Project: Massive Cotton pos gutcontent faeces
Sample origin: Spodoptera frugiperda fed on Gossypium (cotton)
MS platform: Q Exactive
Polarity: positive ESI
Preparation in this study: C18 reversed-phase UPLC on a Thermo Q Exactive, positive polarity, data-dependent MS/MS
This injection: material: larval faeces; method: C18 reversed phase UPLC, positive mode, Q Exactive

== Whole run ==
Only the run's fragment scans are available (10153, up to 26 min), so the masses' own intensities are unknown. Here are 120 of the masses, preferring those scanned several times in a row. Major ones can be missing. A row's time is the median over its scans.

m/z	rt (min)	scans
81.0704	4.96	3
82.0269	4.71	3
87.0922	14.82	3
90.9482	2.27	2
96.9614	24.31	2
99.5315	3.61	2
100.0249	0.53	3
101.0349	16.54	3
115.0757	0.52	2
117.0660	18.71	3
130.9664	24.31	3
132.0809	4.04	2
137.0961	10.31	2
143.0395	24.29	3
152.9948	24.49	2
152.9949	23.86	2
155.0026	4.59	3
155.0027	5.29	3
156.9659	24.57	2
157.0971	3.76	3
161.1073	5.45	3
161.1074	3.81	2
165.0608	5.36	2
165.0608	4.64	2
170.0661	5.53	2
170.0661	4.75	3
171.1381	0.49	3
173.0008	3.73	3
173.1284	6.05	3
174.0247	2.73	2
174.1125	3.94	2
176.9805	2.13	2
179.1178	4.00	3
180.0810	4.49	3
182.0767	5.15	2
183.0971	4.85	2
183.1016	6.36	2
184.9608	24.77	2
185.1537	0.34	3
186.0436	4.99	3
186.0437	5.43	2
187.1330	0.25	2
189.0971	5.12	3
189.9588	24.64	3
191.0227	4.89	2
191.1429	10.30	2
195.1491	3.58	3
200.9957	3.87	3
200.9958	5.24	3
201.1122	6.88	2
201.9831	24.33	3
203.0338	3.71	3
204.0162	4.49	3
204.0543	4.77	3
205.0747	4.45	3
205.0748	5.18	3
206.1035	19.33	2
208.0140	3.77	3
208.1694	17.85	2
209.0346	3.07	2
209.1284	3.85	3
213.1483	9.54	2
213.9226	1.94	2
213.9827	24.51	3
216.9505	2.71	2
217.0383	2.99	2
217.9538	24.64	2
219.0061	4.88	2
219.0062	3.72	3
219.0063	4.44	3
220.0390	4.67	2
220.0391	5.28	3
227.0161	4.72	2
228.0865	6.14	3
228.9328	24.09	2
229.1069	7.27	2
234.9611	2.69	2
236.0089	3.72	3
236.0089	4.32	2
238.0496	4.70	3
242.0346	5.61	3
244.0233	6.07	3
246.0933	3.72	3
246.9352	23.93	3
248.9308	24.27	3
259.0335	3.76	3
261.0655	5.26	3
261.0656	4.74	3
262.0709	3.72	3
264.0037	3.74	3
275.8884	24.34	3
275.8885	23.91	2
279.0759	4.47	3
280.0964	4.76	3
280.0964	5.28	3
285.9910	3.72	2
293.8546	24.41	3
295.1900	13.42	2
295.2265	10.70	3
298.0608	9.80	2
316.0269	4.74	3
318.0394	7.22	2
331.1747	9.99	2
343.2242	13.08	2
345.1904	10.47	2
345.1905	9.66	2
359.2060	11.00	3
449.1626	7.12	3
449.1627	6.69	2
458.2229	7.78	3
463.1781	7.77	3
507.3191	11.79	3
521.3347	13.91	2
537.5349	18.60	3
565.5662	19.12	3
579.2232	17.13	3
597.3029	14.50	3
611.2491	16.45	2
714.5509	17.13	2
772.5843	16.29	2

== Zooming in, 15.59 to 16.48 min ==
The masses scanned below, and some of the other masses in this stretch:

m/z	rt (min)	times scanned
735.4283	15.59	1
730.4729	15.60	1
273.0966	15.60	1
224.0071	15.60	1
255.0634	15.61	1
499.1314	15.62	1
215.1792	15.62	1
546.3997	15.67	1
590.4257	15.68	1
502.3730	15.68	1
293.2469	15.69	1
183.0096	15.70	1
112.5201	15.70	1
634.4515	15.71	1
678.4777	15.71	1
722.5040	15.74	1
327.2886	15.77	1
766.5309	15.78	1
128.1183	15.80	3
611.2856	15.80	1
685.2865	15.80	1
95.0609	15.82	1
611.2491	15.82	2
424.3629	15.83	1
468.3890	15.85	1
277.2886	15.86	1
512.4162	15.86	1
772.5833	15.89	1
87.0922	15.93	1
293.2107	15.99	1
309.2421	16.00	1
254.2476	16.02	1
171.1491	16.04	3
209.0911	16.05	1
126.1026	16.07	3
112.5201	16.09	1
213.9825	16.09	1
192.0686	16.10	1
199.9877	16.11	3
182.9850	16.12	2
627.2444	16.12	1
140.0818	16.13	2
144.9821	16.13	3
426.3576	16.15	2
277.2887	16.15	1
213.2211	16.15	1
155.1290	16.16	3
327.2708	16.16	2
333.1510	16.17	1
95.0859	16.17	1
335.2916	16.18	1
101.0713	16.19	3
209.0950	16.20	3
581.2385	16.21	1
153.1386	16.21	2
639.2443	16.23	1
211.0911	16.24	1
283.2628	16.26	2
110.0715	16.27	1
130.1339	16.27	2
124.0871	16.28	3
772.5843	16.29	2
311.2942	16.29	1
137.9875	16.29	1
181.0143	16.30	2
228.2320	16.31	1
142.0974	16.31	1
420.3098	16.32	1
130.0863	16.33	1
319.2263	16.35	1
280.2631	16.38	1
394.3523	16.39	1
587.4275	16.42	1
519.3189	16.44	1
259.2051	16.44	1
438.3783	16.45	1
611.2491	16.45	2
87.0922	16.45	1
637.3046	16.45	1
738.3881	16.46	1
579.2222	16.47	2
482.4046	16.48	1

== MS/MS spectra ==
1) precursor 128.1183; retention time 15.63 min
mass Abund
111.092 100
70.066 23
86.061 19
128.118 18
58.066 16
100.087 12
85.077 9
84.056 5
The ion is C6H14N3+. Confidence 1.00.
Fragment ions:
128.118 C6H14N3+ precursor
111.092 C6H11N2+ (loss of NH3)
100.087 C4H10N3+ (loss of C2H4)
85.077 C4H9N2+ (loss of C2H5N)
84.056 C3H6N3+ (loss of C3H8)
70.066 C4H8N+ (loss of C2H6N2)
58.066 C3H8N+ (loss of C3H6N2)
Possible structures for C6H13N3 [M+H]+ (probability):
3-(3-aminopropylamino)propanenitrile, N#CCCNCCCN 0.10
(2-methyl-1,4,5,6-tetrahydropyrimidin-6-yl)methanamine, CC1=NCCC(CN)N1 0.06
none of these 0.84

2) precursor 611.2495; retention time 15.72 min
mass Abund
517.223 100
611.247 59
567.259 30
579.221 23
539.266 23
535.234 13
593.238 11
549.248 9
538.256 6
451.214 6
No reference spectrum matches. Tentative formulas, best first: C33H39O11+ 0.89. If right, neutral C33H38O11, [M+H]+. Under C33H39O11+: fragments: 593.238 C33H37O10+, 567.259 C32H39O9+, 549.248 C32H37O8+, 539.266 C31H39O8+, 535.234 C31H35O8+, 517.223 C31H33O7+, 451.214 C27H31O6+.

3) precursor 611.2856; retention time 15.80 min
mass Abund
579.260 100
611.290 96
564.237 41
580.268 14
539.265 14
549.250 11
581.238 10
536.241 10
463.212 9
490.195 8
Ion C35H39N4O6+, likely [M+H]+ of C35H38N4O6; structure open. Confidence 0.89. Likely class: Tetrapyrroles and derivatives.
Fragment ions:
611.290 C35H39N4O6+ precursor
580.268 C34H36N4O5+•
579.260 C34H35N4O5+ (loss of CH4O)
564.237 C33H32N4O5+•
549.250 C33H33N4O4+ (loss of C2H6O2)
539.265 C32H35N4O4+ (loss of C3H4O2)
463.212 C28H31O6+ (loss of C7H8N4)
Possible structures for C35H38N4O6 [M+H]+ (probability):
CCC1c2cc3[nH]c4c(c3C)C(=O)C(C(=O)OC)c4c3nc(cc4[nH]c(cc(n2)C1C)c(C(C)=O)c4C)C(C)C3CCC(=O)O 0.06
C=Cc1c2[nH]c(c1C)C=C1NC(C3=c4[nH]c(c(C)c4C(=O)C3C(=O)OC)=Cc3[nH]c(c(=CO)c3CC)=C2)C(CCC(=O)O)C1C 0.05
none of these 0.89

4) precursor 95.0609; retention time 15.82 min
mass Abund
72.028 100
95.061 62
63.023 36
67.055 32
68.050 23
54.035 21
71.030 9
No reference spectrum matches. No formula scored well. Precursor loses HCN to 68.050. Low-mass fragments fit 68.050 C4H6N+, 67.055 C5H7+, 63.023 C5H3+, 54.035 C3H4N+.

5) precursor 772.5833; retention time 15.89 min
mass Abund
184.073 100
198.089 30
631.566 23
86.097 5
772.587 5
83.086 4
The ion is C43H83NO8P+. Confidence 1.00. Likely class: Glycerophospholipids.
Fragment ions:
772.587 C43H83NO8P+ precursor
631.566 C41H75O4+ (loss of C2H8NO4P)
198.089 C6H17NO4P+
184.073 C5H15NO4P+
86.097 C5H12N+
83.086 C6H11+

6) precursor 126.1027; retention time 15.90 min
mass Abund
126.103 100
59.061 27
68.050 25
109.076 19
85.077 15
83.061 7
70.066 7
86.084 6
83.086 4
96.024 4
The ion is C6H12N3+. Confidence 1.00.
Fragment ions:
126.103 C6H12N3+ precursor
109.076 C6H9N2+ (loss of NH3)
85.077 C4H9N2+ (loss of C2H3N)
83.061 C4H7N2+ (loss of C2H5N)
70.066 C4H8N+ (loss of C2H4N2)
68.050 C4H6N+ (loss of C2H6N2)
59.061 C2H7N2+ (loss of C4H5N)

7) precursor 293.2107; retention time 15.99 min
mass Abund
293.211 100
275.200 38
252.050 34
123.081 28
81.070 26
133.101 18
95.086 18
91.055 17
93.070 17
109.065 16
The ion is C18H29O3+. Confidence 1.00.
Fragment ions:
293.211 C18H29O3+ precursor
133.101 C10H13+ (loss of C8H16O3)
123.081 C8H11O+ (loss of C10H18O2)
109.065 C7H9O+ (loss of C11H20O2)
95.086 C7H11+ (loss of C11H18O3)
93.070 C7H9+
91.055 C7H7+
81.070 C6H9+

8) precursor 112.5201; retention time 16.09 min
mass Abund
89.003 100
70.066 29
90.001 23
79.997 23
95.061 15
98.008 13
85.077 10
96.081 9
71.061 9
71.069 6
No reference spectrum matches. No formula scored well.

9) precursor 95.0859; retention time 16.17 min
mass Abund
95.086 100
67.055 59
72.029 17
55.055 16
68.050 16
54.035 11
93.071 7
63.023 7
Ion formula probably C7H11+. Confidence 0.90.
Fragment ions:
95.086 C7H11+ precursor
67.055 C5H7+ (loss of C2H4)
55.055 C4H7+ (loss of C3H4)

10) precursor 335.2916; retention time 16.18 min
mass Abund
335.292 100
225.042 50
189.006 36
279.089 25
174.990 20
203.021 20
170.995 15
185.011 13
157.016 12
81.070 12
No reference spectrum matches. No formula scored well. Low-mass fragments fit 81.070 C6H9+.

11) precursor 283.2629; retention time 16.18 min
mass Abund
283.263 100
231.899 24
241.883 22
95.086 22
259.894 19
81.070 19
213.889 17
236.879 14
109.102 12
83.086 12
Ion formula probably C18H35O2+.

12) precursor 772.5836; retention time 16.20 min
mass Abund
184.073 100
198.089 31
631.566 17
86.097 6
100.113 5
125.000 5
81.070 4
The ion is C43H83NO8P+. Confidence 1.00. Likely class: Glycerophospholipids.
Fragment ions:
631.566 C41H75O4+ (loss of C2H8NO4P)
198.089 C6H17NO4P+
184.073 C5H15NO4P+
125.000 C2H6O4P+
100.113 C6H14N+
86.097 C5H12N+
81.070 C6H9+

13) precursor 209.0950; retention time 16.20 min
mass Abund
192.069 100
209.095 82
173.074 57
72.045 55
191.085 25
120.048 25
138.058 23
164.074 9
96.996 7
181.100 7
Ion formula probably C7H17N2O3S+. This spectrum alone may not be enough to confirm it. Confidence 0.84.
Fragment ions:
209.095 C7H17N2O3S+ precursor
192.069 C7H14NO3S+ (loss of NH3)
191.085 C7H15N2O2S+ (loss of H2O)
181.100 C6H17N2O2S+ (loss of CO)
173.074 C7H13N2OS+ (loss of 2 H2O)
164.074 C6H14NO2S+ (loss of CH3NO)
138.058 C4H12NO2S+ (loss of C3H5NO)
120.048 C4H10NOS+ (loss of C3H7NO2)
96.996 CH5O3S+ (loss of C6H12N2)
72.045 C3H6NO+ (loss of C4H11NO2S)

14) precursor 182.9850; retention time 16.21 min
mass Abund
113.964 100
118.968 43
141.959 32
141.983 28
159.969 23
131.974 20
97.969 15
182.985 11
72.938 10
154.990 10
Likely iron adduct ion: FeC5H7N2O2+. Confidence 0.93.

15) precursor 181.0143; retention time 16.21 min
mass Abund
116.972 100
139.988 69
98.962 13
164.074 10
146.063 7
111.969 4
Likely inorganic or metal-containing ion. Confidence 0.80.

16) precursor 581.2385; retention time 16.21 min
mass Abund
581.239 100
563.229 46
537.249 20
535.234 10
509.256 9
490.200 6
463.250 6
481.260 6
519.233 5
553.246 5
Ion C33H33N4O6+, likely [M+H]+ of C33H32N4O6; structure open. Confidence 0.89. Likely class: Tetrapyrroles and derivatives.
Fragment ions:
581.239 C33H33N4O6+ precursor
563.229 C33H31N4O5+ (loss of H2O)
553.246 C32H33N4O5+ (loss of CO)
537.249 C32H33N4O4+ (loss of CO2)
535.234 C32H31N4O4+ (loss of CH2O2)
509.256 C31H33N4O3+ (loss of C2O3)
490.200 C27H28N3O6+ (loss of C6H5N)
481.260 C30H33N4O2+ (loss of C3O4)
463.250 C30H31N4O+ (loss of C3H2O5)
Possible structures for C33H32N4O6 [M+H]+ (probability):
CCC1=C(C)c2cc3nc(cc4[nH]c(c5c6[nH]c(cc1n2)c(C)c6C(=O)OC5=O)C(CCC(=O)O)C4C)C(C)=C3C(C)=O 0.14
none of these 0.86

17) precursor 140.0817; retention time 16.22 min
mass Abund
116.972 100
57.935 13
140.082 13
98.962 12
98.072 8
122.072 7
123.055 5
Ion C6H10N3O+, likely [M+H]+ of C6H9N3O; structure open. Much of the strong signal is not assigned to this ion.

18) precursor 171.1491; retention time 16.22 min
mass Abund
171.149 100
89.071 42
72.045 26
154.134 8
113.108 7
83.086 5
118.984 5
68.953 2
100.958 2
Tentatively 3-Cyclohexyl-1,1-dimethylurea, CN(C)C(=O)NC1CCCCC1 (C9H18N2O, [M+H]+). Confidence 0.66.
Fragment ions:
171.149 C9H19N2O+ precursor
113.108 C6H13N2+ (loss of C3H6O)
89.071 C3H9N2O+ (loss of C6H10)
83.086 C6H11+ (loss of C3H8N2O)
72.045 C3H6NO+ (loss of C6H13N)
Possible structures for C9H18N2O [M+H]+ (probability):
3-Cyclohexyl-1,1-dimethylurea, CN(C)C(=O)NC1CCCCC1 0.66
none of these 0.34

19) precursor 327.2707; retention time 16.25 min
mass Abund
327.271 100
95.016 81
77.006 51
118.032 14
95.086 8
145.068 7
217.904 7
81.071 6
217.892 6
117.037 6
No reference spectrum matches. No formula scored well. Low-mass fragments fit 95.086 C7H11+, 81.071 C6H9+.

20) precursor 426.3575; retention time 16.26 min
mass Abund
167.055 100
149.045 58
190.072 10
Likely siloxane background ion. Confidence 0.95.

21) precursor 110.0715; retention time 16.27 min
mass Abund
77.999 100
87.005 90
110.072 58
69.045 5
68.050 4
The ion is C5H8N3+. This scan alone may not settle the call. Much of the strong signal is not assigned to this ion.

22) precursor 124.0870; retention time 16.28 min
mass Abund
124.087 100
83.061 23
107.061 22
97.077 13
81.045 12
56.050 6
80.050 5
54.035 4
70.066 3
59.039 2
The ion is C6H10N3+. Confidence 1.00.
Fragment ions:
124.087 C6H10N3+ precursor
107.061 C6H7N2+ (loss of NH3)
97.077 C5H9N2+ (loss of HCN)
83.061 C4H7N2+ (loss of C2H3N)
81.045 C4H5N2+ (loss of C2H5N)
80.050 C5H6N+ (loss of CH4N2)
70.066 C4H8N+ (loss of C2H2N2)
56.050 C3H6N+ (loss of C3H4N2)
54.035 C3H4N+ (loss of C3H6N2)

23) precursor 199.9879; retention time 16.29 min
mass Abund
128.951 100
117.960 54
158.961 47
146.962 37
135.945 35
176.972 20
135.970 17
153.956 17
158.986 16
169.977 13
Likely inorganic or metal-containing ion. Confidence 0.80.

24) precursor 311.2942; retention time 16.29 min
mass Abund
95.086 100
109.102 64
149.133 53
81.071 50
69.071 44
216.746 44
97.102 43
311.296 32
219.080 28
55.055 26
Ion C20H39O2+, likely [M+H]+ of C20H38O2; structure open. Confidence 0.88.
Fragment ions:
311.296 C20H39O2+ precursor
149.133 C11H17+
109.102 C8H13+
97.102 C7H13+
95.086 C7H11+
81.071 C6H9+
69.071 C5H9+
55.055 C4H7+
Possible structures for C20H38O2 [M+H]+ (probability):
oleyl acetate, CCCCCCCCC=CCCCCCCCCOC(C)=O 0.36
2-[(9Z,12Z)-octadeca-9,12-dienoxy]ethanol, CCCCCC=CCC=CCCCCCCCCOCCO 0.09
none of these 0.55

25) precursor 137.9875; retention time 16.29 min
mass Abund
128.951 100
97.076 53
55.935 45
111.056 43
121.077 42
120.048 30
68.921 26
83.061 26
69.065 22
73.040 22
Likely iron adduct ion: FeC4H6N2+. Confidence 0.93.

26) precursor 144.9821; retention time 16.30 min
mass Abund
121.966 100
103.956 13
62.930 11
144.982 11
Likely inorganic or metal-containing ion. Confidence 0.80.

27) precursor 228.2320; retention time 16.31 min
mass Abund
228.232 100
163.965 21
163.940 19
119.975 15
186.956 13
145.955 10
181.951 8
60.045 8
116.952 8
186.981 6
Likely inorganic or metal-containing ion. This scan alone may not settle the call. Confidence 0.78.

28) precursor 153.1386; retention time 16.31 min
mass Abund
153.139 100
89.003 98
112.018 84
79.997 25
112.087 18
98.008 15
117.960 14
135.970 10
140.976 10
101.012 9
The ion is C9H17N2+. Another ion of the same compound would help confirm this. Much of the strong signal is not assigned to this ion.

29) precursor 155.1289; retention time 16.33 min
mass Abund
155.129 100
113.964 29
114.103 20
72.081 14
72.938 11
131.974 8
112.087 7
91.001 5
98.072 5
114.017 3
The ion is C7H15N4+.

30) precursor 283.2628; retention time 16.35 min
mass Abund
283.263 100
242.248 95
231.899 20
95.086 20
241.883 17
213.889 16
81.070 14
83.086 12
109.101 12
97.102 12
The ion is C18H35O2+.

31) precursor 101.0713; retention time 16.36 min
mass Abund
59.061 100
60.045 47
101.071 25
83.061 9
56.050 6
The ion is C4H9N2O+. Confidence 0.95.
Fragment ions:
101.071 C4H9N2O+ precursor
83.061 C4H7N2+ (loss of H2O)
60.045 C2H6NO+ (loss of C2H3N)
59.061 C2H7N2+ (loss of C2H2O)
56.050 C3H6N+ (loss of CH3NO)

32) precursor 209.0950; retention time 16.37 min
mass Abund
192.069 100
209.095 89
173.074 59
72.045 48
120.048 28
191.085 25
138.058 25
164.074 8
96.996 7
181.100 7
Ion formula probably C7H17N2O3S+. This spectrum alone may not be enough to confirm it. Confidence 0.84.
Fragment ions:
209.095 C7H17N2O3S+ precursor
192.069 C7H14NO3S+ (loss of NH3)
191.085 C7H15N2O2S+ (loss of H2O)
181.100 C6H17N2O2S+ (loss of CO)
173.074 C7H13N2OS+ (loss of 2 H2O)
164.074 C6H14NO2S+ (loss of CH3NO)
138.058 C4H12NO2S+ (loss of C3H5NO)
120.048 C4H10NOS+ (loss of C3H7NO2)
96.996 CH5O3S+ (loss of C6H12N2)
72.045 C3H6NO+ (loss of C4H11NO2S)

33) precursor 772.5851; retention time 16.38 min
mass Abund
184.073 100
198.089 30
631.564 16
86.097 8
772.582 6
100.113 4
The ion is C43H83NO8P+. Confidence 1.00. Likely class: Glycerophospholipids.
Fragment ions:
772.582 C43H83NO8P+ precursor
198.089 C6H17NO4P+
184.073 C5H15NO4P+
100.113 C6H14N+
86.097 C5H12N+

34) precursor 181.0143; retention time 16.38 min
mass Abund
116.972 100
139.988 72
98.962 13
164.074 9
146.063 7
Likely inorganic or metal-containing ion. Confidence 0.80.

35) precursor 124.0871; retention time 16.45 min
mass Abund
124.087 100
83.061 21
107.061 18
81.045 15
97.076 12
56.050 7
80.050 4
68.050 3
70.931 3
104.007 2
The ion is C6H10N3+. Confidence 1.00.
Fragment ions:
124.087 C6H10N3+ precursor
107.061 C6H7N2+ (loss of NH3)
97.076 C5H9N2+ (loss of HCN)
83.061 C4H7N2+ (loss of C2H3N)
81.045 C4H5N2+ (loss of C2H5N)
80.050 C5H6N+ (loss of CH4N2)
68.050 C4H6N+ (loss of C2H4N2)
56.050 C3H6N+ (loss of C3H4N2)

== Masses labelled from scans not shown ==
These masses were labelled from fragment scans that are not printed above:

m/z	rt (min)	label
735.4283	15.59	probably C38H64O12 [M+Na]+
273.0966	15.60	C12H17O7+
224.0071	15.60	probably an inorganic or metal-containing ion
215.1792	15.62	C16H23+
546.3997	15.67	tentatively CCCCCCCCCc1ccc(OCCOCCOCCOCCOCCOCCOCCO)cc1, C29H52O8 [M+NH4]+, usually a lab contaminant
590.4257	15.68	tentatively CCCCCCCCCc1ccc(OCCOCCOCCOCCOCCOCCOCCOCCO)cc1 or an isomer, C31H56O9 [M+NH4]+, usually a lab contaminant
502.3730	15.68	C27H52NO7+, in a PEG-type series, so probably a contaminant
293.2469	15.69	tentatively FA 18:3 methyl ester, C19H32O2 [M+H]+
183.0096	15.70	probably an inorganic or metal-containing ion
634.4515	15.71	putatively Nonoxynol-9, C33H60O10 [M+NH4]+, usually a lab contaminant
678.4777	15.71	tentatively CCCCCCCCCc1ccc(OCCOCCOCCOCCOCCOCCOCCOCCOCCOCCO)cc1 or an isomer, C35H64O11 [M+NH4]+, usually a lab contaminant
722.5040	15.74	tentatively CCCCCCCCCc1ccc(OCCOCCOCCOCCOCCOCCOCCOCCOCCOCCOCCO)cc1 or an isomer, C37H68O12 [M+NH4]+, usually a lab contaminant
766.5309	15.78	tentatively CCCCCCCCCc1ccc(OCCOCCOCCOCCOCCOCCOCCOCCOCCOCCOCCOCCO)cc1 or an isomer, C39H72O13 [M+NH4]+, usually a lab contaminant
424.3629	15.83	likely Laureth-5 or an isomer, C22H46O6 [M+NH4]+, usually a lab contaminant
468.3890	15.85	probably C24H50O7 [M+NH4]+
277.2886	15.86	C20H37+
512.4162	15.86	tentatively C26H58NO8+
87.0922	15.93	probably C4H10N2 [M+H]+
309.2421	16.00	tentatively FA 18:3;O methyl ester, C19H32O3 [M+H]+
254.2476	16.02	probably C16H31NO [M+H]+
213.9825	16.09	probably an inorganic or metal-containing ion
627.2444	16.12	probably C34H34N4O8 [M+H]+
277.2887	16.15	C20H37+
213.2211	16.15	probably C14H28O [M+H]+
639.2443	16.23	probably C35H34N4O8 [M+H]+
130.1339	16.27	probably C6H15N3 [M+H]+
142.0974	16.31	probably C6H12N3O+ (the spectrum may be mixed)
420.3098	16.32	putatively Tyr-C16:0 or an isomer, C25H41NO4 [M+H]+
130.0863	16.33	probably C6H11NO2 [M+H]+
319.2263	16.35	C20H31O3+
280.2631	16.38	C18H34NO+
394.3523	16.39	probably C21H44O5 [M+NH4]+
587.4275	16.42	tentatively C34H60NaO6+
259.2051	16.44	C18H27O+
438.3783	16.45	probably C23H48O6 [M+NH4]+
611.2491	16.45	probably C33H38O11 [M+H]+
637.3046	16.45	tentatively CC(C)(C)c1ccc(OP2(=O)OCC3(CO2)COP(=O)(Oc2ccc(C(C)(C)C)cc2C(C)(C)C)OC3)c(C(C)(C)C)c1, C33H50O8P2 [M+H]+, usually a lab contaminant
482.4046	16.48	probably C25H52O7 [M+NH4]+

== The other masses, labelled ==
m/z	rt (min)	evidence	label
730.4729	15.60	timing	probably [M+NH4]+ of the molecule that gives 735.4283 (C38H64O12)
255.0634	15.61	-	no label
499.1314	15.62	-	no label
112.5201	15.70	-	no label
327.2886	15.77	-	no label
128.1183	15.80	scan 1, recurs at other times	C6H14N3+ (perhaps background, or a peak's tail)
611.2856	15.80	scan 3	probably C35H38N4O6 [M+H]+
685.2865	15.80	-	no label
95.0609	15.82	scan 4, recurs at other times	no label (perhaps background, or a peak's tail)
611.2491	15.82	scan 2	no label
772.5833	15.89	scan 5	C43H83NO8P+
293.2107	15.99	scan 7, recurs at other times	C18H29O3+ (perhaps background, or a peak's tail)
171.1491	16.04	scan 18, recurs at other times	tentatively 3-Cyclohexyl-1,1-dimethylurea, C9H18N2O [M+H]+ (perhaps background, or a peak's tail)
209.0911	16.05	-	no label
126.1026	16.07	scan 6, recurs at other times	C6H12N3+ (perhaps background, or a peak's tail)
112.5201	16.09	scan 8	no label
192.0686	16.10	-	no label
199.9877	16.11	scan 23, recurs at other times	probably an inorganic or metal-containing ion (perhaps background, or a peak's tail)
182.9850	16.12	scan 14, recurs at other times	probably an iron adduct ion (perhaps background, or a peak's tail)
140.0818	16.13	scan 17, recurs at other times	probably C6H9N3O [M+H]+ (the spectrum may be mixed) (perhaps background, or a peak's tail)
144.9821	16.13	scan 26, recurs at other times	probably an inorganic or metal-containing ion (perhaps background, or a peak's tail)
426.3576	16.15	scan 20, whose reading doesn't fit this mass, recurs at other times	no label (perhaps background, or a peak's tail)
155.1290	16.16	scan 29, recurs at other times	probably C7H15N4+ (perhaps background, or a peak's tail)
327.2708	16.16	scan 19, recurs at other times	no label (perhaps background, or a peak's tail)
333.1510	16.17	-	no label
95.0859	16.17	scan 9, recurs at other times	tentatively C7H11+ (perhaps background, or a peak's tail)
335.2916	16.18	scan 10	no label
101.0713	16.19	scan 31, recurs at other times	C4H9N2O+ (perhaps background, or a peak's tail)
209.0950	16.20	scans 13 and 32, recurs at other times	tentatively C7H17N2O3S+ (perhaps background, or a peak's tail)
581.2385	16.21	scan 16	probably C33H32N4O6 [M+H]+
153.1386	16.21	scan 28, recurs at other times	probably C9H17N2+ (the spectrum may be mixed) (perhaps background, or a peak's tail)
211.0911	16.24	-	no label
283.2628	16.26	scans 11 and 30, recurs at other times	tentatively C18H35O2+ (perhaps background, or a peak's tail)
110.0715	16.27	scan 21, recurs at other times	probably C5H8N3+ (the spectrum may be mixed) (perhaps background, or a peak's tail)
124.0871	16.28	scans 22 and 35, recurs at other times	C6H10N3+ (perhaps background, or a peak's tail)
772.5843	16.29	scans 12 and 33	C43H83NO8P+
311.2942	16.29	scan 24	probably C20H38O2 [M+H]+
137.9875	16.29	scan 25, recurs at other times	probably an iron adduct ion (perhaps background, or a peak's tail)
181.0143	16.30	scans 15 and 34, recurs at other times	probably an inorganic or metal-containing ion (perhaps background, or a peak's tail)
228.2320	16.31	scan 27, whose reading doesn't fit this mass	no label
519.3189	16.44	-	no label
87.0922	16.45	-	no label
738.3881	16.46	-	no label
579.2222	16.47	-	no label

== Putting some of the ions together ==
- At 15.59 min, 2 masses probably come from one molecule, C38H64O12: 735.4283 [M+Na]+ and 730.4729 [M+NH4]+.